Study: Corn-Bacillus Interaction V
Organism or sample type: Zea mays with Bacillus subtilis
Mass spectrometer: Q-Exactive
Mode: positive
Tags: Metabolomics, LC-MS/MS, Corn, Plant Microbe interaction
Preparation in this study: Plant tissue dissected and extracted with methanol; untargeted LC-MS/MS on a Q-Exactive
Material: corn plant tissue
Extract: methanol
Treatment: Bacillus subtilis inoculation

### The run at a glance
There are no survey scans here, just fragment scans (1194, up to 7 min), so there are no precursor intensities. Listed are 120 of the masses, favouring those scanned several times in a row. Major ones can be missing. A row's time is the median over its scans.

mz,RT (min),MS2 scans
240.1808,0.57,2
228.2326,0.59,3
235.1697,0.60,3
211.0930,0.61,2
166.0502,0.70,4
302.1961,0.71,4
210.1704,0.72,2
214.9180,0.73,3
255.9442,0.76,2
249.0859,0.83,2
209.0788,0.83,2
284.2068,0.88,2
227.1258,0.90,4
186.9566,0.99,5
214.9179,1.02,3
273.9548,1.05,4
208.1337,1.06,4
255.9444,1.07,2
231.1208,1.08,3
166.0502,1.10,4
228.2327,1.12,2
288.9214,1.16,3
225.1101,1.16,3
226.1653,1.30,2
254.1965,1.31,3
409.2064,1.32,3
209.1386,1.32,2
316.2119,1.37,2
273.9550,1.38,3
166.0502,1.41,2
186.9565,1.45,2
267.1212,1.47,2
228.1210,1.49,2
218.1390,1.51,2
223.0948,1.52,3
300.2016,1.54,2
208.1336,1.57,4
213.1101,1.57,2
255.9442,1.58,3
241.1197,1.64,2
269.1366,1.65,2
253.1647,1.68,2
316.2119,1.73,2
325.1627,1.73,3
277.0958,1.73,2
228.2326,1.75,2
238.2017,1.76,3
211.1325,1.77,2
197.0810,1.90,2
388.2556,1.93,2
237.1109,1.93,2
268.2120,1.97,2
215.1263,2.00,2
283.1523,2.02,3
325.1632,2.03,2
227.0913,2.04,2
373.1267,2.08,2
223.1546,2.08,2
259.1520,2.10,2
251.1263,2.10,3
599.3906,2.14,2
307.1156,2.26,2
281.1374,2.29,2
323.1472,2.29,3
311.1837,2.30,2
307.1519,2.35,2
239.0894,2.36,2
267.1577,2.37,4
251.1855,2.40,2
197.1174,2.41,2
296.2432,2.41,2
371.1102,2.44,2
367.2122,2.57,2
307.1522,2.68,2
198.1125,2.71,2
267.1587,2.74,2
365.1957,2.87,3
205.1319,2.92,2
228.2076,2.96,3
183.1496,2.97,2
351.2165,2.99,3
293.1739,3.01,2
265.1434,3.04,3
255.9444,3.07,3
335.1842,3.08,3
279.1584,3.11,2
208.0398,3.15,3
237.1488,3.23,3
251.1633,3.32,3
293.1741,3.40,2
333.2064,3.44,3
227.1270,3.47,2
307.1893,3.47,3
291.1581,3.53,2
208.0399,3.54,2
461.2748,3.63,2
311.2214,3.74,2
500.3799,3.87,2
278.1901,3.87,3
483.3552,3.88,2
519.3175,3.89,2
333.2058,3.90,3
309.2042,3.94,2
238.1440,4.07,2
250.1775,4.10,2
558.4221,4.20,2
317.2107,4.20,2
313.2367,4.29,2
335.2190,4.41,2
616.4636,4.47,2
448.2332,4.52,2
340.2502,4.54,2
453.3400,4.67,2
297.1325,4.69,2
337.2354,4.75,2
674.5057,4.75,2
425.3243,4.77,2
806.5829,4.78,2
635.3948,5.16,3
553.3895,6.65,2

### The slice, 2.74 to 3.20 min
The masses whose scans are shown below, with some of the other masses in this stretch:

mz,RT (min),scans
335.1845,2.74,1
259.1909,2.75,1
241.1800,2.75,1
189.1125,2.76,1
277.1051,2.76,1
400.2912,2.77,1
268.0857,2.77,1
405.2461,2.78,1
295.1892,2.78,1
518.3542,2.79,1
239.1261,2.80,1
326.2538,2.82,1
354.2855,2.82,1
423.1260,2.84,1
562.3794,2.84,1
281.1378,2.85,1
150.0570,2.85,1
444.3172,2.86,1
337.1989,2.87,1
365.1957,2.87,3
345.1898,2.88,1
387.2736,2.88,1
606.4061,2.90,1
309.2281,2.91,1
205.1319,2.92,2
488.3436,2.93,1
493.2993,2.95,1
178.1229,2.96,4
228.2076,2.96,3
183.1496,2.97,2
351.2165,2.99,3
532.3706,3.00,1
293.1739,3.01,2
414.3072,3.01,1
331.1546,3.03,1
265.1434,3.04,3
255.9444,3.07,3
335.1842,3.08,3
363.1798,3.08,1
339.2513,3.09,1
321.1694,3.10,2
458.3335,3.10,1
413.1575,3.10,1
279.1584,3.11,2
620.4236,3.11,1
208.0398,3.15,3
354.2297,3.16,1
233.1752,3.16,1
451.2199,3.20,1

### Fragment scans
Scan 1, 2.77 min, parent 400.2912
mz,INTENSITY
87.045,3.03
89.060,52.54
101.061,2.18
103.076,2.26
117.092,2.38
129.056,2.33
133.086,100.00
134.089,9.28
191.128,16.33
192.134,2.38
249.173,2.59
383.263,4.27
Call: C18H42NO8+; most likely C18H38O8 as [M+NH4]+. No structure assigned. Class: Organooxygen compounds.
Ranked candidates for C18H38O8 [M+NH4]+:
  CC(O)COC(C)COC(C)COC(C)COCCOCCOCCO (in silico) (0.07)
  CC(CO)OCC(C)OCC(C)OCC(C)OCCOCCOCCO (in silico) (0.06)
  none of these (0.87)
Fragment ions:
  89.060 = C4H9O2+
  133.086 = C6H13O3+
  191.128 = C9H19O4+
  383.263 = C18H39O8+ loss of NH3

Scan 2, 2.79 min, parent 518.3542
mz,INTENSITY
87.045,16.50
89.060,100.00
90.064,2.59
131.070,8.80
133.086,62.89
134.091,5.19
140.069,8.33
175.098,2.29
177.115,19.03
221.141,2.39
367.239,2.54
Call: C23H52NO11+; most likely C23H48O11 as [M+NH4]+. No structure assigned. Class: Organooxygen compounds.
Fragment ions:
  87.045 = C4H7O2+
  89.060 = C4H9O2+
  131.070 = C6H11O3+
  133.086 = C6H13O3+

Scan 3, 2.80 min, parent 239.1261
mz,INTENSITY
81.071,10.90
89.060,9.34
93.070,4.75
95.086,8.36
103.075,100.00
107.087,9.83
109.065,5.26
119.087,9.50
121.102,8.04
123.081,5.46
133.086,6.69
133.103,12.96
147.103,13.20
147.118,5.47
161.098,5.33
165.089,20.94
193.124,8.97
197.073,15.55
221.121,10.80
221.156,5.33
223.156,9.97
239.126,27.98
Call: Tentative composition C13H19O4+. This scan alone may not settle the call.
Fragment ions:
  81.071 = C6H9+ loss of C7H10O4
  89.060 = C4H9O2+ loss of C9H10O2
  93.070 = C7H9+ loss of C6H10O4
  95.086 = C7H11+ loss of C6H8O4
  103.075 = C5H11O2+ loss of C8H8O2
  107.087 = C8H11+ loss of C5H8O4
  109.065 = C7H9O+ loss of C6H10O3
  119.087 = C9H11+ loss of C4H8O4
  121.102 = C9H13+ loss of C4H6O4
  123.081 = C8H11O+ loss of C5H8O3
  133.086 = C6H13O3+ loss of C7H6O
  239.126 = C13H19O4+ (precursor)

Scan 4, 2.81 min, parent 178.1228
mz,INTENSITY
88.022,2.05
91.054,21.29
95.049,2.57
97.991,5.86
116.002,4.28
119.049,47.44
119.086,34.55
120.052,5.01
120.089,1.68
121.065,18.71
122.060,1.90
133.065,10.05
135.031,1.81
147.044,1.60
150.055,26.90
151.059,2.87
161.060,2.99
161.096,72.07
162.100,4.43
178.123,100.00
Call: Composition C11H16NO+; not identified further.
Fragment ions:
  91.054 = C7H7+ loss of C4H9NO
  119.049 = C8H7O+ loss of C3H9N
  119.086 = C9H11+ loss of C2H5NO
  121.065 = C8H9O+ loss of C3H7N
  133.065 = C9H9O+ loss of C2H7N
  161.096 = C11H13O+ loss of NH3
  178.123 = C11H16NO+ (precursor)

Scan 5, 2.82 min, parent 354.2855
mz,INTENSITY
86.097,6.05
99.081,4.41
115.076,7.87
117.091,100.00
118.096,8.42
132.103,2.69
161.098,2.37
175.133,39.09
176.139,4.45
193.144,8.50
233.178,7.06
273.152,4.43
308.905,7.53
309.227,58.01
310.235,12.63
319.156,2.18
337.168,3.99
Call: C17H40NO6+; most likely C17H36O6 as [M+NH4]+. No structure assigned. Class: Organooxygen compounds.
Ranked candidates for C17H36O6 [M+NH4]+:
  CCOCC(C)OCC(C)OCC(C)OCC(C)OCC(C)O (0.43)
  CCOC(C)COC(C)COC(C)COC(C)COC(C)CO (0.11)
  CCOCCCOCCCOCCCOCCCOCCCO (in silico) (0.03)
  none of these (0.43)
Fragment ions:
  99.081 = C6H11O+
  115.076 = C6H11O2+
  117.091 = C6H13O2+
  175.133 = C9H19O3+
  193.144 = C9H21O4+ loss of C8H19NO2
  309.227 = C15H33O6+ loss of C2H7N

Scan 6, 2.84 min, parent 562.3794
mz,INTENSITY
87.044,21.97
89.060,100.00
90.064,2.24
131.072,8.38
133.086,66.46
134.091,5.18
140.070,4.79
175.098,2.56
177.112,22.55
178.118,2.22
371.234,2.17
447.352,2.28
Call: C25H56NO12+; most likely C25H52O12 as [M+NH4]+. No structure assigned. Class: Organooxygen compounds.
Ranked candidates for C25H52O12 [M+NH4]+:
  CC(C)OCCOCCOCCOCCOCCOCCOCCOCCOCCOCCOCCO (0.06)
  CCOCCOCCOCCOCCOCCOCCOCCOCCOCCOCCOCCOC (0.05)
  CC(COCCOCCOCCOCCOCCO)OCC(C)OCC(C)OCCOCCOCCO (in silico) (0.04)
  none of these (0.85)
Fragment ions:
  87.044 = C4H7O2+
  89.060 = C4H9O2+
  133.086 = C6H13O3+
  177.112 = C8H17O4+

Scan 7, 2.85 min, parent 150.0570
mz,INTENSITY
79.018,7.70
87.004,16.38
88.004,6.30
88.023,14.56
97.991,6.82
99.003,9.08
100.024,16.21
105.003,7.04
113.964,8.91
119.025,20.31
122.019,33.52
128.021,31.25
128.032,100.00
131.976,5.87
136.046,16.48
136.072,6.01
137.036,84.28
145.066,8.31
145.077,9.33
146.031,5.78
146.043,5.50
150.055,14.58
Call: Tentative composition C8H8NO2+. Some main peaks are unassigned, so the spectrum may be mixed.

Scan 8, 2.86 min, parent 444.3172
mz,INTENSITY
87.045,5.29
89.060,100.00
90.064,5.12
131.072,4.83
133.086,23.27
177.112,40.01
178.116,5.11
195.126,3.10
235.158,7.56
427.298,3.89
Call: C20H46NO9+; most likely C20H42O9 as [M+NH4]+. No structure assigned. Class: Organooxygen compounds.
Ranked candidates for C20H42O9 [M+NH4]+:
  CC(O)COC(C)COC(C)COC(C)COCCOCCOCCOCCO (in silico) (0.12)
  CC(CO)OCC(C)OCC(C)OCC(C)OCCOCCOCCOCCO (in silico) (0.09)
  none of these (0.79)
Fragment ions:
  87.045 = C4H7O2+
  89.060 = C4H9O2+
  133.086 = C6H13O3+
  177.112 = C8H17O4+

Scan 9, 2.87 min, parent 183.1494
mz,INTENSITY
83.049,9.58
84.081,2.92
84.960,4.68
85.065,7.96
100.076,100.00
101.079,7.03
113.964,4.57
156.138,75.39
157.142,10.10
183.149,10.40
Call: C10H19N2O+; most likely C10H18N2O as [M+H]+. No structure assigned.
Fragment ions:
  83.049 = C5H7O+ loss of C5H12N2
  85.065 = C5H9O+ loss of C5H10N2
  100.076 = C5H10NO+ loss of C5H9N
  156.138 = C9H18NO+ loss of HCN
  183.149 = C10H19N2O+ (precursor)

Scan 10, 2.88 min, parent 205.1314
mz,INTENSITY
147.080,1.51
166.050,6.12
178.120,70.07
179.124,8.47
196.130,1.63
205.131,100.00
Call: Elutes with scan 9, and together they fit one molecule, C10H18N2O, as [M+H]+ there and [M+Na]+ here. So this ion is probably C10H18N2NaO+.
Fragment ions:
  178.120 = C9H17NNaO+ loss of HCN
  205.131 = C10H18N2NaO+ (precursor)

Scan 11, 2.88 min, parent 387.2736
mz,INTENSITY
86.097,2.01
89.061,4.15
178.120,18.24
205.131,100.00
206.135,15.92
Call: Appears at about the same time as scan 9, and together they fit one molecule, C10H18N2O, as [M+H]+ there and [2M+Na]+ here. That would make the ion C20H36N4NaO2+.
Fragment ions:
  178.120 = C9H17NNaO+
  205.131 = C10H18N2NaO+ loss of C10H18N2O

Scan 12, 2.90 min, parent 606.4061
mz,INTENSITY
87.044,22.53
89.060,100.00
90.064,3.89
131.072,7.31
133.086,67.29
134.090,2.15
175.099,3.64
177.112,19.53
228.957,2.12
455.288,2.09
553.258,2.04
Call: C27H60NO13+; most likely C27H56O13 as [M+NH4]+. No structure assigned. Class: Organooxygen compounds.
Fragment ions:
  87.044 = C4H7O2+
  89.060 = C4H9O2+
  131.072 = C6H11O3+
  133.086 = C6H13O3+
  177.112 = C8H17O4+

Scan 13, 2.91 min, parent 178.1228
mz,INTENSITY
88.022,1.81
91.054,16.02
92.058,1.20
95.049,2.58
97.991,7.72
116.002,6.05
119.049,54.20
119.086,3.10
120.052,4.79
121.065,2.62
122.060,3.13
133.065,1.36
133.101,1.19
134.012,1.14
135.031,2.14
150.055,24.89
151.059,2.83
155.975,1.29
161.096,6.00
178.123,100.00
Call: Composition C11H16NO+; not identified further.
Fragment ions:
  91.054 = C7H7+ loss of C4H9NO
  95.049 = C6H7O+ loss of C5H9N
  119.049 = C8H7O+ loss of C3H9N
  119.086 = C9H11+ loss of C2H5NO
  121.065 = C8H9O+ loss of C3H7N
  122.060 = C7H8NO+ loss of C4H8
  161.096 = C11H13O+ loss of NH3
  178.123 = C11H16NO+ (precursor)

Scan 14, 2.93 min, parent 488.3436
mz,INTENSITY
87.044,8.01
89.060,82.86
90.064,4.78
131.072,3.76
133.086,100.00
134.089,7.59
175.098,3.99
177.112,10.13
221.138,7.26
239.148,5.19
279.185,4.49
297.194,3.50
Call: C22H50NO10+; most likely C22H46O10 as [M+NH4]+. No structure assigned.
Ranked candidates for C22H46O10 [M+NH4]+:
  CCCCC(O)COCCOCCOCCOCCOCCOCCOCCOCCO (0.17)
  CC(C)CC(O)COCCOCCOCCOCCOCCOCCOCCOCCO (0.04)
  CCC(C)C(O)COCCOCCOCCOCCOCCOCCOCCOCCO (0.04)
  CCCCOCCOCCOCCOCCOCCOCCOCCOCCOCCO (0.04)
  none of these (0.71)
Fragment ions:
  87.044 = C4H7O2+
  89.060 = C4H9O2+
  133.086 = C6H13O3+
  177.112 = C8H17O4+
  221.138 = C10H21O5+
  239.148 = C10H23O6+

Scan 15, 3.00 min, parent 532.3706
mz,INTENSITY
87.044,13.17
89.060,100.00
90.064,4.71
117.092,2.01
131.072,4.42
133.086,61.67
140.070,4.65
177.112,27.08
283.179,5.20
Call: C24H54NO11+; most likely C24H50O11 as [M+NH4]+. No structure assigned. Class: Organooxygen compounds.
Ranked candidates for C24H50O11 [M+NH4]+:
  CC(CO)OCC(C)OCC(C)OCC(C)OCCOCCOCCOCCOCCOCCO (in silico) (0.08)
  CCCCOCCOCCOCCOCCOCCOCCOCCOCCOCCOCCO (0.08)
  CCC(C)OCCOCCOCCOCCOCCOCCOCCOCCOCCOCCO (0.04)
  none of these (0.80)
Fragment ions:
  87.044 = C4H7O2+
  89.060 = C4H9O2+
  133.086 = C6H13O3+
  177.112 = C8H17O4+

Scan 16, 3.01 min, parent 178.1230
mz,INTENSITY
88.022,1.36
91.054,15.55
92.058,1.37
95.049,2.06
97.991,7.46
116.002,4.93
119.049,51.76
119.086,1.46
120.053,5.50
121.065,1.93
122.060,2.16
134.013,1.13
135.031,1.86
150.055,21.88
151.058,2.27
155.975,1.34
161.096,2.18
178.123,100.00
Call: Composition C11H16NO+; not identified further.
Fragment ions:
  91.054 = C7H7+ loss of C4H9NO
  119.049 = C8H7O+ loss of C3H9N
  122.060 = C7H8NO+ loss of C4H8
  161.096 = C11H13O+ loss of NH3
  178.123 = C11H16NO+ (precursor)

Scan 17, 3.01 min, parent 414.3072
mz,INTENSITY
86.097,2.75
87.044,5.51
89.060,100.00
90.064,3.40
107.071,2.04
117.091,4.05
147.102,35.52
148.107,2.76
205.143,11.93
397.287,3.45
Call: C19H44NO8+; most likely C19H40O8 as [M+NH4]+. No structure assigned. Class: Organooxygen compounds.
Fragment ions:
  87.044 = C4H7O2+
  89.060 = C4H9O2+
  117.091 = C6H13O2+
  147.102 = C7H15O3+
  205.143 = C10H21O4+

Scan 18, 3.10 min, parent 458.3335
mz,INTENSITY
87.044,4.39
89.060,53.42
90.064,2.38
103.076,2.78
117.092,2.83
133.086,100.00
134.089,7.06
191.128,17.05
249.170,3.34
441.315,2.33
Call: C21H48NO9+; most likely C21H44O9 as [M+NH4]+. No structure assigned. Class: Organooxygen compounds.
Ranked candidates for C21H44O9 [M+NH4]+:
  CC(CO)OCC(C)OCC(C)OCC(C)OCC(C)OCCOCCOCCO (in silico) (0.09)
  CC(O)COC(C)COC(C)COC(C)COC(C)COCCOCCOCCO (in silico) (0.04)
  none of these (0.87)
Fragment ions:
  87.044 = C4H7O2+
  89.060 = C4H9O2+
  133.086 = C6H13O3+
  191.128 = C9H19O4+

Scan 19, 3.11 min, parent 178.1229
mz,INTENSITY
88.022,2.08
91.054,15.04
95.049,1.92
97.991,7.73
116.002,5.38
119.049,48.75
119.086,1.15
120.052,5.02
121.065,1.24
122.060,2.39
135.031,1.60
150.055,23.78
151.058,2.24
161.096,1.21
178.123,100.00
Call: Composition C11H16NO+; not identified further.
Fragment ions:
  91.054 = C7H7+ loss of C4H9NO
  119.049 = C8H7O+ loss of C3H9N
  122.060 = C7H8NO+ loss of C4H8
  178.123 = C11H16NO+ (precursor)

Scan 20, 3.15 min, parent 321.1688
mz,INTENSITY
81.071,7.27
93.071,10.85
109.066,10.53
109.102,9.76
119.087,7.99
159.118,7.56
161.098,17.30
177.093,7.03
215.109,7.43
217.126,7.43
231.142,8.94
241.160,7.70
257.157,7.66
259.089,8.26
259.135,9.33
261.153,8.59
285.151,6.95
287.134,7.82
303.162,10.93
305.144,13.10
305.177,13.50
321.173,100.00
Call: Tentative composition C18H25O5+. This scan alone may not settle the call.

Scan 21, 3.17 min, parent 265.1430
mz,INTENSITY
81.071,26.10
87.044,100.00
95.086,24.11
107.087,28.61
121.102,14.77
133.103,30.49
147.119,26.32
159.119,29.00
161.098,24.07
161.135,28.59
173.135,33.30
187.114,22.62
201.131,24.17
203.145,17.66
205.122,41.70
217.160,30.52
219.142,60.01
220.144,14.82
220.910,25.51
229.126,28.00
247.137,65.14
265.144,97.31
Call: Composition C15H21O4+; not identified further.

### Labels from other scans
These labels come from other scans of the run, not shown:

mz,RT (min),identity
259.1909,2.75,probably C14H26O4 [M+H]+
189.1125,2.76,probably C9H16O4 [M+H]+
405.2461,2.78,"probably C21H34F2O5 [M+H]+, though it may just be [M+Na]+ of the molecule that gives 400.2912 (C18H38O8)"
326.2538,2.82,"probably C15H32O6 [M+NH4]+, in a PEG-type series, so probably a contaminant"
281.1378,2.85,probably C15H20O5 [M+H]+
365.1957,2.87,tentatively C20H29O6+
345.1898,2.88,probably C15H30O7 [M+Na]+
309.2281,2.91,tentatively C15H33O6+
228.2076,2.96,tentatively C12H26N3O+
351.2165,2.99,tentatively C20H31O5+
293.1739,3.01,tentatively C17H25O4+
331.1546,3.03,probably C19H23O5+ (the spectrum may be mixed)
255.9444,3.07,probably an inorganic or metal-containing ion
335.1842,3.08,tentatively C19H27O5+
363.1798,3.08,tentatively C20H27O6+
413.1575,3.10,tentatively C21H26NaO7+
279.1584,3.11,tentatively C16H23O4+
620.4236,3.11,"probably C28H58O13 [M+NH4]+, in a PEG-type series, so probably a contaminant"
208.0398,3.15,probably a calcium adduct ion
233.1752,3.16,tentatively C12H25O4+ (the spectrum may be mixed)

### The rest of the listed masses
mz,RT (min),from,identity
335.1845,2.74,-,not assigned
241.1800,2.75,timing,probably [M+H-H2O]+ of the molecule that gives 259.1909 (C14H26O4)
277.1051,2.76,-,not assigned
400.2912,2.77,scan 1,"probably C18H38O8 [M+NH4]+, in a PEG-type series, so probably a contaminant"
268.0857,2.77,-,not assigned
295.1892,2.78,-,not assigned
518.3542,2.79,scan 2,"probably C23H48O11 [M+NH4]+, in a PEG-type series, so probably a contaminant"
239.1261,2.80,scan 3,tentatively C13H19O4+
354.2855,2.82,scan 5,probably C17H36O6 [M+NH4]+
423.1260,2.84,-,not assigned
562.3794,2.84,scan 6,"probably C25H52O12 [M+NH4]+, in a PEG-type series, so probably a contaminant"
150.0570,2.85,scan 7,tentatively C8H8NO2+ (the spectrum may be mixed)
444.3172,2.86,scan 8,"probably C20H42O9 [M+NH4]+, in a PEG-type series, so probably a contaminant"
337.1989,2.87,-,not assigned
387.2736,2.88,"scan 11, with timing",probably [2M+Na]+ of the molecule that gives 183.1496 (C10H18N2O)
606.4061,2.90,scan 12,"probably C27H56O13 [M+NH4]+, in a PEG-type series, so probably a contaminant"
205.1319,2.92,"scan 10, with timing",probably [M+Na]+ of the molecule that gives 183.1496 (C10H18N2O)
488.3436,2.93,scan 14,"probably C22H46O10 [M+NH4]+, in a PEG-type series, so probably a contaminant"
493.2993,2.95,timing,"probably [M+Na]+ of the molecule that gives 488.3436 (C22H46O10), in a PEG-type series, so probably a contaminant"
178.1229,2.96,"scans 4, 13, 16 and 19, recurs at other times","C11H16NO+ (perhaps background, or a peak's tail)"
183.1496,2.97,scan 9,probably C10H18N2O [M+H]+
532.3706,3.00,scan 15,"probably C24H50O11 [M+NH4]+, in a PEG-type series, so probably a contaminant"
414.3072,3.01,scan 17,"probably C19H40O8 [M+NH4]+, in a PEG-type series, so probably a contaminant"
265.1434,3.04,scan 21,probably C15H21O4+
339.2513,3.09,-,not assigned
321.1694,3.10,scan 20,tentatively C18H25O5+
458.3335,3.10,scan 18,"probably C21H44O9 [M+NH4]+, in a PEG-type series, so probably a contaminant"
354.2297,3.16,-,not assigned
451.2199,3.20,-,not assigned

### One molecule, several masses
- At 2.75 min, 2 masses probably come from one molecule, C14H26O4: 259.1909 [M+H]+ and 241.1800 [M+H-H2O]+.
- At 2.93 min, 2 masses probably come from one molecule, C22H46O10, in a PEG-type series, so probably a contaminant: 488.3436 [M+NH4]+ and 493.2993 [M+Na]+.
- At 2.97 min, 3 masses probably come from one molecule, C10H18N2O: 183.1496 [M+H]+, 205.1319 [M+Na]+ and 387.2736 [2M+Na]+.